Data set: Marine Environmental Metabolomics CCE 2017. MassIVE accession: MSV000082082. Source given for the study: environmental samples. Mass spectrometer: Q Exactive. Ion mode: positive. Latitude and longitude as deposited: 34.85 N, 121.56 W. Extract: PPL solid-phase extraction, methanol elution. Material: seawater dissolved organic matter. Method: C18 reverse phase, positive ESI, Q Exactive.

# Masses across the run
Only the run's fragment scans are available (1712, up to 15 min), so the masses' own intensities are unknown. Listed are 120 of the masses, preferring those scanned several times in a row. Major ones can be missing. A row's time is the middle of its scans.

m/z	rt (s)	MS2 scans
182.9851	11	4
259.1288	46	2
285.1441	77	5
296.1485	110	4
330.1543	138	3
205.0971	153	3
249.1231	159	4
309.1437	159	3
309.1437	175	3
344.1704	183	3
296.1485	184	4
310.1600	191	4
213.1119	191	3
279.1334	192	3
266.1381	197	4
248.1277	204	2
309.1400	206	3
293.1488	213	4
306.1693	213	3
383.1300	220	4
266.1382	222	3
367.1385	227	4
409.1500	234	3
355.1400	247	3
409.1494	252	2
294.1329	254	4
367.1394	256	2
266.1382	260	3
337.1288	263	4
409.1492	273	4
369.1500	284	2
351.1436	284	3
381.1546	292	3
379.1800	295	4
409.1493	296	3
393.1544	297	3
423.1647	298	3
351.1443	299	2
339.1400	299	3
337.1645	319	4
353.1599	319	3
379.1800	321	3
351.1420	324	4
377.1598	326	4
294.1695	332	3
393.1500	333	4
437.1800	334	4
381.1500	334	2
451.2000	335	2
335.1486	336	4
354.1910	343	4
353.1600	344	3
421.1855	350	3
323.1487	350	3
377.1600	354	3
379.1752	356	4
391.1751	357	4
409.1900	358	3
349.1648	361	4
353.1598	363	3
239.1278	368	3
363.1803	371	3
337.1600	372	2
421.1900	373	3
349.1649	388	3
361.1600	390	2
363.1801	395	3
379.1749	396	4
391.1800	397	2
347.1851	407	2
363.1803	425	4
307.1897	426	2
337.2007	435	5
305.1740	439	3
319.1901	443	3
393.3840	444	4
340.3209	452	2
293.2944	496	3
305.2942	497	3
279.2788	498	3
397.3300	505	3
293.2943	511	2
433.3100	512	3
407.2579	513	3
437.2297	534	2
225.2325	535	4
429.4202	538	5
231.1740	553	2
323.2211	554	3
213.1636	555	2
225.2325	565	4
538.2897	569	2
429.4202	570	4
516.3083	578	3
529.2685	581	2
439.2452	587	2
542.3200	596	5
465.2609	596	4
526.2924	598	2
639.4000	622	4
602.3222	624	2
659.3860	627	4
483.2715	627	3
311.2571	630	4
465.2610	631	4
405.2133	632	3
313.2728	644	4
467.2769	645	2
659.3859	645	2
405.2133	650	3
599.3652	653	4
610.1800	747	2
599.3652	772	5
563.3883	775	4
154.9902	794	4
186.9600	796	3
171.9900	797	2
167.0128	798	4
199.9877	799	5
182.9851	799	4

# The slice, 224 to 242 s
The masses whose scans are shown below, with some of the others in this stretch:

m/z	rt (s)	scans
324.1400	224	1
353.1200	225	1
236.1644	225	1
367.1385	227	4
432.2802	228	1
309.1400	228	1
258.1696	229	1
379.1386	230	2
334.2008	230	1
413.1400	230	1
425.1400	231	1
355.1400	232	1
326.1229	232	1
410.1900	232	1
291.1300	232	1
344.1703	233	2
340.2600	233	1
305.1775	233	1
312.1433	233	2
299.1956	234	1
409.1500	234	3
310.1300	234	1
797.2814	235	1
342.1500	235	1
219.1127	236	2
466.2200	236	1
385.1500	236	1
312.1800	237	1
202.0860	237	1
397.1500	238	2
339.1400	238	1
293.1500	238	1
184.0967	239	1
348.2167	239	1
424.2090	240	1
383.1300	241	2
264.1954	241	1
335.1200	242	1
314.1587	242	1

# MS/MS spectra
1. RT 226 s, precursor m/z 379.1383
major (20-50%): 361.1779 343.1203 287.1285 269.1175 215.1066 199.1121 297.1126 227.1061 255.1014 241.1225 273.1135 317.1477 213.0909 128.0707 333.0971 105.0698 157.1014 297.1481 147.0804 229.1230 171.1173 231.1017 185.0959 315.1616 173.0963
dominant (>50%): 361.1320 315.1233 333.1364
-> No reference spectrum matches. No confident formula. Losses from the precursor: C2H6O to 333.0971, CH2O2 + H2O to 315.1233. By mass alone: 171.1173 C13H15+, 157.1014 C12H13+, 128.0707 C6H10NO2+, 105.0698 C8H9+.

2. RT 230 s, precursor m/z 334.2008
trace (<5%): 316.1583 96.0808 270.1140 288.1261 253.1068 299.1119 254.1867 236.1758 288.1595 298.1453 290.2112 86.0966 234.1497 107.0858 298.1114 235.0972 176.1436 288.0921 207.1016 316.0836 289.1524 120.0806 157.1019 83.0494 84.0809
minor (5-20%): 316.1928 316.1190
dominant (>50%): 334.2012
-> C19H28NO4+; most likely C19H27NO4 as [M+H]+. No structure assigned.

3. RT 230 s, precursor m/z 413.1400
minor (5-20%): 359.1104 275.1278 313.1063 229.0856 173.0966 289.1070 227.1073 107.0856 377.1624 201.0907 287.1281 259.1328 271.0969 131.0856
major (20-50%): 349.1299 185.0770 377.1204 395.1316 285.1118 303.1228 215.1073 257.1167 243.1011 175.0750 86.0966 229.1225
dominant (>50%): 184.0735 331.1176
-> Reads as calcium adduct ion (CaC14H31NO8S+). This scan alone may not settle the call.

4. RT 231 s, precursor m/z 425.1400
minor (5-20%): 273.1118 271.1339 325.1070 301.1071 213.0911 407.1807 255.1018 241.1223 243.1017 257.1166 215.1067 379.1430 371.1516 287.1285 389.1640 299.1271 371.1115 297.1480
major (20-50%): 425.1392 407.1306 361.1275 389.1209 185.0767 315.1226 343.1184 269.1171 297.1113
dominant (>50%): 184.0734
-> Reads as calcium adduct ion (CaC15H31NO8S+). This scan alone may not settle the call.

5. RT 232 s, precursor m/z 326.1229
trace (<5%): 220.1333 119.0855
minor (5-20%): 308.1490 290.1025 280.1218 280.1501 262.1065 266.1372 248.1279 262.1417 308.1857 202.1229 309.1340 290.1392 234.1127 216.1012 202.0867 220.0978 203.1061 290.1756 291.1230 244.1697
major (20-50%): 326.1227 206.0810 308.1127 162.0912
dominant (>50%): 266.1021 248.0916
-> [M+H]+ of C15H19NO7; a weak lead is O=C(O)CCCC(NC(Cc1ccc(O)cc1)C(=O)O)C(=O)O or something close to it.
Candidates for C15H19NO7 [M+H]+, with the chance of each: O=C(O)CCCC(NC(Cc1ccc(O)cc1)C(=O)O)C(=O)O: 0.28 | CC(=O)OC(C)C(NC(Cc1ccc(O)cc1)C(=O)O)C(=O)O: 0.18 | none of these: 0.54
Peak formulas, by exact mass: 119.0855: C9H11+ | 162.0912: C10H12NO+ loss of C5H8O6 | 202.0867: C12H12NO2+ loss of C3H8O5 | 202.1229: C13H16NO+ loss of C2H4O6 | 203.1061: C13H15O2+ loss of C2H5NO5 | 206.0810: C11H12NO3+ loss of C4H8O4 | 216.1012: C13H14NO2+ loss of C2H6O5 | 220.0978: C12H14NO3+ loss of C3H6O4 | 220.1333: C13H18NO2+ loss of C2H2O5 | 234.1127: C13H16NO3+ loss of C2H4O4 | 248.0916: C13H14NO4+ loss of C2H6O3 | 248.1279: C14H18NO3+ loss of CH2O4 | 262.1065: C14H16NO4+ loss of CH2O2 + H2O | 266.1021: C13H16NO5+ loss of C2H4O2 | 290.1025: C15H16NO5+ loss of 2 H2O | 308.1127: C15H18NO6+ loss of H2O | 326.1227: precursor

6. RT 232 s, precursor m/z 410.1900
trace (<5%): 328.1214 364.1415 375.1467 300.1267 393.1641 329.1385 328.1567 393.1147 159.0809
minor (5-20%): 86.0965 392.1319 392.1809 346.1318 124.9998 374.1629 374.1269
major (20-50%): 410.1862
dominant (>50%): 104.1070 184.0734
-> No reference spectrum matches. No confident formula. Losses from the precursor: H2O to 392.1809. By mass alone: 104.1070 C5H14NO+, 86.0965 C5H12N+.

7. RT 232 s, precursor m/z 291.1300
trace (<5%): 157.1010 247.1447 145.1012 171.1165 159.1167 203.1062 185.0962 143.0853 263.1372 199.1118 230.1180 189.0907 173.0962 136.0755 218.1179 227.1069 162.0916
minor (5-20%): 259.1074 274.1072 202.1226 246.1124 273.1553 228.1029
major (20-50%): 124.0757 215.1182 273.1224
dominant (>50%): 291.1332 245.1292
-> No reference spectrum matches. No confident formula. By mass alone: 136.0755 C8H10NO+, 124.0757 C7H10NO+.

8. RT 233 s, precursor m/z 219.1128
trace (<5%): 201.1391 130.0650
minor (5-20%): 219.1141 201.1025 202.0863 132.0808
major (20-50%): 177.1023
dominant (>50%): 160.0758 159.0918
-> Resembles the [M+H]+ spectrum of C5:0 Serotonin (CCCCC(=O)NCCc1c[nH]c2ccc(O)cc12, m/z 261.1598); the precursor differs by -C3H6. 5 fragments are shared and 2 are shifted. Ion C12H15N2O2+, neutral C12H14N2O2. The formula is firmer than the structure.
Peak formulas, by exact mass: 132.0808: C9H10N+ loss of C3H5NO2 | 159.0918: C10H11N2+ loss of C2H4O2 | 160.0758: C10H10NO+ loss of C2H5NO | 177.1023: C10H13N2O+ loss of C2H2O | 201.1025: C12H13N2O+ loss of H2O | 202.0863: C12H12NO2+ loss of NH3 | 219.1141: precursor

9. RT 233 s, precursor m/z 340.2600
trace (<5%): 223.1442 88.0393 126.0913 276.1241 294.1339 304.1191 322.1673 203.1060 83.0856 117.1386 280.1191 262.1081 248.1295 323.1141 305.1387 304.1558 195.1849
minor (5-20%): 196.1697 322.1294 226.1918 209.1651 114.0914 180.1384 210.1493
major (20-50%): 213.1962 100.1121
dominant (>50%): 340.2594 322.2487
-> C18H34N3O3+; most likely C18H33N3O3 as [M+H]+. No structure assigned. Likely class: Lactams.
Candidates for C18H33N3O3 [M+H]+, with the chance of each: O=C1CCCCCNC(=O)CCCCC(=O)NCCCCCCN1 (in silico): 0.17 | O=C1CCCCCNC(=O)CCCCCNC(=O)CCCCCN1: 0.12 | none of these: 0.71
Peak formulas, by exact mass: 88.0393: C3H6NO2+ | 100.1121: C6H14N+ | 114.0914: C6H12NO+ | 126.0913: C7H12NO+ | 180.1384: C11H18NO+ loss of C7H16N2O2 | 196.1697: C12H22NO+ loss of C6H12N2O2 | 209.1651: C12H21N2O+ loss of C6H13NO2 | 210.1493: C12H20NO2+ loss of C6H14N2O | 213.1962: C12H25N2O+ loss of C6H9NO2 | 223.1442: C12H19N2O2+ loss of C6H15NO | 226.1918: C12H24N3O+ loss of C6H10O2 | 322.2487: C18H32N3O2+ loss of H2O | 340.2594: precursor

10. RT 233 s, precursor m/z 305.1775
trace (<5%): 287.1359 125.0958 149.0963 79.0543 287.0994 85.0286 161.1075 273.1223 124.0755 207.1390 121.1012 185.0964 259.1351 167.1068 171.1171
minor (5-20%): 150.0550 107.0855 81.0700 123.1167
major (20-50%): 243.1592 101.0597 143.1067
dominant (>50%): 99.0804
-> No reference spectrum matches. Ranked ion formulas (unconfirmed): C15H29O4S+ 0.42. By mass alone: 143.1067 C8H15O2+, 123.1167 C9H15+, 107.0855 C8H11+, 101.0597 C5H9O2+, 99.0804 C6H11O+, 81.0700 C6H9+.

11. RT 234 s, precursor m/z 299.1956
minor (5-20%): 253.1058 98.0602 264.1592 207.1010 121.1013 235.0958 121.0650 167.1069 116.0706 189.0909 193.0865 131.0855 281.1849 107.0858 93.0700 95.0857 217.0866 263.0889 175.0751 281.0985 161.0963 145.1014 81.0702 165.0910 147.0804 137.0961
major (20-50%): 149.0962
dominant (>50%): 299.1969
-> Tentative composition C15H27N2O4+. Another ion of the same compound would help confirm this.
Peak formulas, by exact mass: 81.0702: C6H9+ | 93.0700: C7H9+ | 95.0857: C7H11+ | 98.0602: C5H8NO+ | 107.0858: C8H11+ loss of C7H16N2O4 | 116.0706: C5H10NO2+ loss of C10H17NO2 | 121.0650: C8H9O+ loss of C7H18N2O3 | 121.1013: C9H13+ loss of C6H14N2O4 | 131.0855: C10H11+ | 137.0961: C9H13O+ loss of C6H14N2O3 | 147.0804: C10H11O+ | 149.0962: C10H13O+ loss of C5H14N2O3 | 161.0963: C11H13O+ | 165.0910: C10H13O2+ loss of C5H14N2O2 | 167.1069: C10H15O2+ loss of C5H12N2O2 | 189.0909: C12H13O2+ | 207.1010: C12H15O3+ | 264.1592: C15H22NO3+ loss of H2O + NH3 | 299.1969: precursor

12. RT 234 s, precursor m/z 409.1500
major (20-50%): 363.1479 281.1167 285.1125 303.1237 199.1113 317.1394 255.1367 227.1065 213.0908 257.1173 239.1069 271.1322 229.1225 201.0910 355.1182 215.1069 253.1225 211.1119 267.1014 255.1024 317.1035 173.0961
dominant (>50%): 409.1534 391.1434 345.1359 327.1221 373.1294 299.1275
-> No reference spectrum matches. No confident formula. Losses from the precursor: 2 H2O to 373.1294, 3 H2O to 355.1182.

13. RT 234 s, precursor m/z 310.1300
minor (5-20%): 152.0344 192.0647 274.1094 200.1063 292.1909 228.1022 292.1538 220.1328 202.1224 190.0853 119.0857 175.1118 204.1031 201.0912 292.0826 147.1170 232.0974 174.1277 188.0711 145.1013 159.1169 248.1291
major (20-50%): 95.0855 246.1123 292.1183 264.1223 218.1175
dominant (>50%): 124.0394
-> Reads as calcium adduct ion (CaC12H25NO4Na+).

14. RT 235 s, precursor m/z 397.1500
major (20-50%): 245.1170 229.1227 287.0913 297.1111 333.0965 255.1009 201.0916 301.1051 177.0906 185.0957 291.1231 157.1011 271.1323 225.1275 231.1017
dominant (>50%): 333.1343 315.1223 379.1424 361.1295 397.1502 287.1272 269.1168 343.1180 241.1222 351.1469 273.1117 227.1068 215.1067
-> C19H25O9+; most likely C19H24O9 as [M+H]+. No structure assigned.
Peak formulas, by exact mass: 157.1011: C12H13+ | 177.0906: C11H13O2+ | 185.0957: C13H13O+ | 201.0916: C13H13O2+ loss of C6H12O7 | 215.1067: C14H15O2+ loss of C5H10O7 | 225.1275: C16H17O+ loss of C3H8O8 | 227.1068: C15H15O2+ loss of C4H10O7 | 229.1227: C15H17O2+ loss of C4H8O7 | 231.1017: C14H15O3+ loss of C5H10O6 | 241.1222: C16H17O2+ loss of C3H8O7 | 245.1170: C15H17O3+ loss of C4H8O6 | 255.1009: C16H15O3+ | 269.1168: C17H17O3+ | 271.1323: C17H19O3+ loss of C2H6O6 | 273.1117: C16H17O4+ loss of C3H8O5 | 287.0913: C16H15O5+ | 287.1272: C17H19O4+ loss of C2H6O5 | 291.1231: C16H19O5+ loss of C3H6O4 | 297.1111: C18H17O4+ | 315.1223: C18H19O5+ | 333.0965: C17H17O7+ | 333.1343: C18H21O6+ loss of CH2O2 + H2O | 343.1180: C19H19O6+ loss of 3 H2O | 361.1295: C19H21O7+ loss of 2 H2O | 397.1502: precursor

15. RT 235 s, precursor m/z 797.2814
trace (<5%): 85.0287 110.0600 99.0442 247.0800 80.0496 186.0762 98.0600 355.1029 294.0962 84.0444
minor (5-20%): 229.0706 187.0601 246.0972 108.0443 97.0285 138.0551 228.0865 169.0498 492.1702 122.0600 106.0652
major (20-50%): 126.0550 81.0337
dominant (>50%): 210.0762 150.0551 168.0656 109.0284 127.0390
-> Tentative composition C32H49N2O21+.
Peak formulas, by exact mass: 81.0337: C5H5O+ | 85.0287: C4H5O2+ | 97.0285: C5H5O2+ | 99.0442: C5H7O2+ | 106.0652: C7H8N+ | 108.0443: C6H6NO+ | 109.0284: C6H5O2+ | 110.0600: C6H8NO+ | 122.0600: C7H8NO+ | 126.0550: C6H8NO2+ | 127.0390: C6H7O3+ | 138.0551: C7H8NO2+ | 150.0551: C8H8NO2+ | 168.0656: C8H10NO3+ | 169.0498: C8H9O4+ | 187.0601: C8H11O5+ | 210.0762: C10H12NO4+ | 228.0865: C10H14NO5+ | 229.0706: C10H13O6+ | 246.0972: C10H16NO6+ | 492.1702: C20H30NO13+

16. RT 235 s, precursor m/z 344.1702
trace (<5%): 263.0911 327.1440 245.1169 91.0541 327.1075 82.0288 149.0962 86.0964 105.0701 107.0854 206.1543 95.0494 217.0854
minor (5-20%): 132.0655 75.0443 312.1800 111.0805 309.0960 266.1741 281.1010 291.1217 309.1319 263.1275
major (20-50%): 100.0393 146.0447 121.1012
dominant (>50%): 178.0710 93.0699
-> Ion formula C16H26NO7+; adduct and structure open.
Peak formulas, by exact mass: 75.0443: C3H7O2+ | 82.0288: C4H4NO+ | 86.0964: C5H12N+ | 91.0541: C7H7+ | 93.0699: C7H9+ | 100.0393: C4H6NO2+ | 111.0805: C7H11O+ | 121.1012: C9H13+ | 132.0655: C5H10NO3+ | 146.0447: C5H8NO4+ loss of C11H18O3 | 149.0962: C10H13O+ loss of C6H13NO6 | 178.0710: C6H12NO5+ loss of C10H14O2 | 245.1169: C15H17O3+ | 263.0911: C14H15O5+ | 263.1275: C15H19O4+ | 266.1741: C15H24NO3+ loss of CH2O4 | 281.1010: C14H17O6+ | 291.1217: C16H19O5+ loss of 2 H2O + NH3 | 327.1440: C16H23O7+ loss of NH3

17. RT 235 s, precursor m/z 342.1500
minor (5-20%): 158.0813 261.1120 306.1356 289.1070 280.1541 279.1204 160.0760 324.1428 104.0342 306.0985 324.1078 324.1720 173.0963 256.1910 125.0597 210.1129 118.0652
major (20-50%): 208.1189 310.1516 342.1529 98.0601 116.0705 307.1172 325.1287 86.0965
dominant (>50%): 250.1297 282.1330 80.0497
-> Reads as calcium adduct ion (CaC11H30N2O5S+).

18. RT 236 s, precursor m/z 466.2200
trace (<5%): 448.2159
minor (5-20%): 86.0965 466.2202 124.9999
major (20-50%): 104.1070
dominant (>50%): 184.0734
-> Tentative composition C20H37NO9P+.
Peak formulas, by exact mass: 86.0965: C5H12N+ | 104.1070: C5H14NO+ | 124.9999: C2H6O4P+ | 184.0734: C5H15NO4P+ | 466.2202: precursor

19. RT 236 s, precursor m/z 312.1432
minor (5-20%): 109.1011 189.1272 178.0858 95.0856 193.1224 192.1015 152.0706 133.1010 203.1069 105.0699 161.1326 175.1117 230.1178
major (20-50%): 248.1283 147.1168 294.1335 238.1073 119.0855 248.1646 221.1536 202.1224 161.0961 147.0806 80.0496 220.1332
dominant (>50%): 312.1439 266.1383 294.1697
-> C15H22NO6+; most likely C15H21NO6 as [M+H]+. No structure assigned.
Candidates for C15H21NO6 [M+H]+, with the chance of each: Domoic acid, CC(=CC=CC(C)C(=O)O)C1CNC(C(=O)O)C1CC(=O)O: 0.22 | none of these: 0.78
Peak formulas, by exact mass: 80.0496: C5H6N+ | 95.0856: C7H11+ | 105.0699: C8H9+ | 109.1011: C8H13+ | 119.0855: C9H11+ loss of C6H11NO6 | 147.0806: C10H11O+ loss of C5H11NO5 | 147.1168: C11H15+ loss of C4H7NO6 | 152.0706: C8H10NO2+ loss of C7H12O4 | 161.0961: C11H13O+ loss of C4H9NO5 | 161.1326: C12H17+ loss of C3H5NO6 | 175.1117: C12H15O+ loss of C3H7NO5 | 178.0858: C10H12NO2+ loss of C5H10O4 | 189.1272: C13H17O+ loss of C2H5NO5 | 192.1015: C11H14NO2+ loss of C4H8O4 | 193.1224: C12H17O2+ loss of C3H5NO4 | 202.1224: C13H16NO+ loss of C2H6O5 | 203.1069: C13H15O2+ loss of C2H7NO4 | 220.1332: C13H18NO2+ loss of C2H4O4 | 221.1536: C14H21O2+ loss of CHNO4 | 230.1178: C14H16NO2+ | 238.1073: C12H16NO4+ loss of C3H6O2 | 248.1283: C14H18NO3+ loss of CH2O2 + H2O | 266.1383: C14H20NO4+ loss of CH2O2 | 294.1335: C15H20NO5+ loss of H2O | 312.1439: precursor

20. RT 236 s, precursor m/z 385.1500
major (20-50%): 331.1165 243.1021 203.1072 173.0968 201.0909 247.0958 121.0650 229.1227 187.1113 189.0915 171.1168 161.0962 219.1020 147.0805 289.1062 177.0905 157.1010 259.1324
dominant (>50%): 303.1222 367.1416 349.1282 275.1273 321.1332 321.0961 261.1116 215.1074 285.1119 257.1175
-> C18H25O9+; most likely C18H24O9 as [M+H]+. No structure assigned.
Peak formulas, by exact mass: 121.0650: C8H9O+ | 147.0805: C10H11O+ | 157.1010: C12H13+ | 161.0962: C11H13O+ | 171.1168: C13H15+ | 173.0968: C12H13O+ | 177.0905: C11H13O2+ | 187.1113: C13H15O+ loss of C5H10O8 | 189.0915: C12H13O2+ loss of C6H12O7 | 201.0909: C13H13O2+ loss of C5H12O7 | 203.1072: C13H15O2+ loss of C5H10O7 | 215.1074: C14H15O2+ loss of C4H10O7 | 219.1020: C13H15O3+ loss of C5H10O6 | 229.1227: C15H17O2+ loss of C3H8O7 | 243.1021: C15H15O3+ | 247.0958: C14H15O4+ loss of C4H10O5 | 257.1175: C16H17O3+ | 259.1324: C16H19O3+ loss of C2H6O6 | 261.1116: C15H17O4+ loss of C3H8O5 | 275.1273: C16H19O4+ loss of C2H6O5 | 285.1119: C17H17O4+ | 289.1062: C16H17O5+ | 303.1222: C17H19O5+ | 321.0961: C16H17O7+ | 321.1332: C17H21O6+ loss of CH2O2 + H2O | 331.1165: C18H19O6+ loss of 3 H2O | 349.1282: C18H21O7+ loss of 2 H2O

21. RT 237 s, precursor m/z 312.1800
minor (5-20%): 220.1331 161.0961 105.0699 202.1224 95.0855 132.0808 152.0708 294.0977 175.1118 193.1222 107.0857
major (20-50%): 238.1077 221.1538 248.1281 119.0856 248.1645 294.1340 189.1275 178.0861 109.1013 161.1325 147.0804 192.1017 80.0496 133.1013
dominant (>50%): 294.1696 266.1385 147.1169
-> Ion formula C16H26NO5+; adduct and structure open.
Peak formulas, by exact mass: 80.0496: C5H6N+ | 95.0855: C7H11+ | 105.0699: C8H9+ | 107.0857: C8H11+ | 109.1013: C8H13+ | 119.0856: C9H11+ loss of C7H15NO5 | 132.0808: C9H10N+ loss of C7H16O5 | 147.0804: C10H11O+ loss of C6H15NO4 | 147.1169: C11H15+ loss of C5H11NO5 | 152.0708: C8H10NO2+ loss of C8H16O3 | 161.0961: C11H13O+ loss of C5H13NO4 | 161.1325: C12H17+ loss of C4H9NO5 | 175.1118: C12H15O+ loss of C4H11NO4 | 178.0861: C10H12NO2+ loss of C6H14O3 | 189.1275: C13H17O+ loss of C3H9NO4 | 192.1017: C11H14NO2+ loss of C5H12O3 | 193.1222: C12H17O2+ loss of C4H9NO3 | 202.1224: C13H16NO+ | 220.1331: C13H18NO2+ loss of C3H8O3 | 221.1538: C14H21O2+ loss of C2H5NO3 | 238.1077: C12H16NO4+ loss of C4H10O | 248.1281: C14H18NO3+ | 248.1645: C15H22NO2+ loss of CH2O2 + H2O | 266.1385: C14H20NO4+ loss of C2H6O | 294.1696: C16H24NO4+ loss of H2O

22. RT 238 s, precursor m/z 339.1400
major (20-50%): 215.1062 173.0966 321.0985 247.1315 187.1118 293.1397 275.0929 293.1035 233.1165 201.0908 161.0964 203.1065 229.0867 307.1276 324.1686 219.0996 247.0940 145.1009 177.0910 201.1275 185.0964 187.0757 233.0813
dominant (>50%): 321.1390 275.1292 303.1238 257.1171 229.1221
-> Reads as calcium adduct ion (CaC17H28O2Cl+).

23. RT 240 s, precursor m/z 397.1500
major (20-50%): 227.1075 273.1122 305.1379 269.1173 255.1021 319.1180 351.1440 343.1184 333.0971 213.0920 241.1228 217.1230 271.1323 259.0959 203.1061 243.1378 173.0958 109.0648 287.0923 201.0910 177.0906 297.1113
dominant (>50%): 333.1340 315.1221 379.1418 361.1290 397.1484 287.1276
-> C19H25O9+; most likely C19H24O9 as [M+H]+. No structure assigned.
Peak formulas, by exact mass: 109.0648: C7H9O+ | 173.0958: C12H13O+ | 177.0906: C11H13O2+ | 201.0910: C13H13O2+ loss of C6H12O7 | 203.1061: C13H15O2+ loss of C6H10O7 | 213.0920: C14H13O2+ loss of C5H12O7 | 217.1230: C14H17O2+ loss of C5H8O7 | 227.1075: C15H15O2+ loss of C4H10O7 | 241.1228: C16H17O2+ loss of C3H8O7 | 243.1378: C16H19O2+ loss of C3H6O7 | 255.1021: C16H15O3+ | 259.0959: C15H15O4+ loss of C4H10O5 | 269.1173: C17H17O3+ | 271.1323: C17H19O3+ loss of C2H6O6 | 273.1122: C16H17O4+ loss of C3H8O5 | 287.0923: C16H15O5+ | 287.1276: C17H19O4+ loss of C2H6O5 | 297.1113: C18H17O4+ | 305.1379: C17H21O5+ loss of C2H4O4 | 315.1221: C18H19O5+ | 319.1180: C17H19O6+ loss of C2H6O3 | 333.0971: C17H17O7+ | 333.1340: C18H21O6+ loss of CH2O2 + H2O | 343.1184: C19H19O6+ loss of 3 H2O | 351.1440: C18H23O7+ loss of CH2O2 | 361.1290: C19H21O7+ loss of 2 H2O | 397.1484: precursor

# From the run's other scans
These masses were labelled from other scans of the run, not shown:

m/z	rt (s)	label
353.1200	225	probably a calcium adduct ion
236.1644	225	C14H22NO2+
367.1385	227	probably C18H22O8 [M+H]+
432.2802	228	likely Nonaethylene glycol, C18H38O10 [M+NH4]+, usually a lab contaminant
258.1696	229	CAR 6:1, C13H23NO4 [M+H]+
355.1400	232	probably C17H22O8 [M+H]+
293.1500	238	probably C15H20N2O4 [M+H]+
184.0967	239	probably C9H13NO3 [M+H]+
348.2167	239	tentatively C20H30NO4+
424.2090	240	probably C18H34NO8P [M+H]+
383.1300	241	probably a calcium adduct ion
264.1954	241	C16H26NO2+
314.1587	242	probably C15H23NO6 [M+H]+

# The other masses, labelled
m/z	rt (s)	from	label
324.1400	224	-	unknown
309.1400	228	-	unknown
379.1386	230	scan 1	unknown
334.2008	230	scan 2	probably C19H27NO4 [M+H]+
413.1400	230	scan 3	probably a calcium adduct ion
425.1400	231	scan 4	probably a calcium adduct ion
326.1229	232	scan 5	tentatively O=C(O)CCCC(NC(Cc1ccc(O)cc1)C(=O)O)C(=O)O or an isomer, C15H19NO7 [M+H]+
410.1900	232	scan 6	unknown
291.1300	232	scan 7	unknown
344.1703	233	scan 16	C16H26NO7+
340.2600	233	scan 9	probably C18H33N3O3 [M+H]+
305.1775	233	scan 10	unknown
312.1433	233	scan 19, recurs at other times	probably C15H21NO6 [M+H]+ (perhaps background, or a peak's tail)
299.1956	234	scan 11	tentatively C15H27N2O4+
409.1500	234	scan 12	unknown
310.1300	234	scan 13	probably a calcium adduct ion
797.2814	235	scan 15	tentatively C32H49N2O21+
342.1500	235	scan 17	probably a calcium adduct ion
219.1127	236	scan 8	probably C12H14N2O2 [M+H]+
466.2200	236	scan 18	tentatively C20H37NO9P+
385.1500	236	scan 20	probably C18H24O9 [M+H]+
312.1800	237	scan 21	C16H26NO5+
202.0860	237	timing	probably [M+H-NH3]+ of the molecule that gives 219.1127 (C12H14N2O2)
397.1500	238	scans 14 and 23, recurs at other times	probably C19H24O9 [M+H]+ (perhaps background, or a peak's tail)
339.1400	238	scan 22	probably a calcium adduct ion
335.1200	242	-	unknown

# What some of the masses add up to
- At 236 s, 2 masses probably come from one molecule, C12H14N2O2: 219.1127 [M+H]+ and 202.0860 [M+H-NH3]+.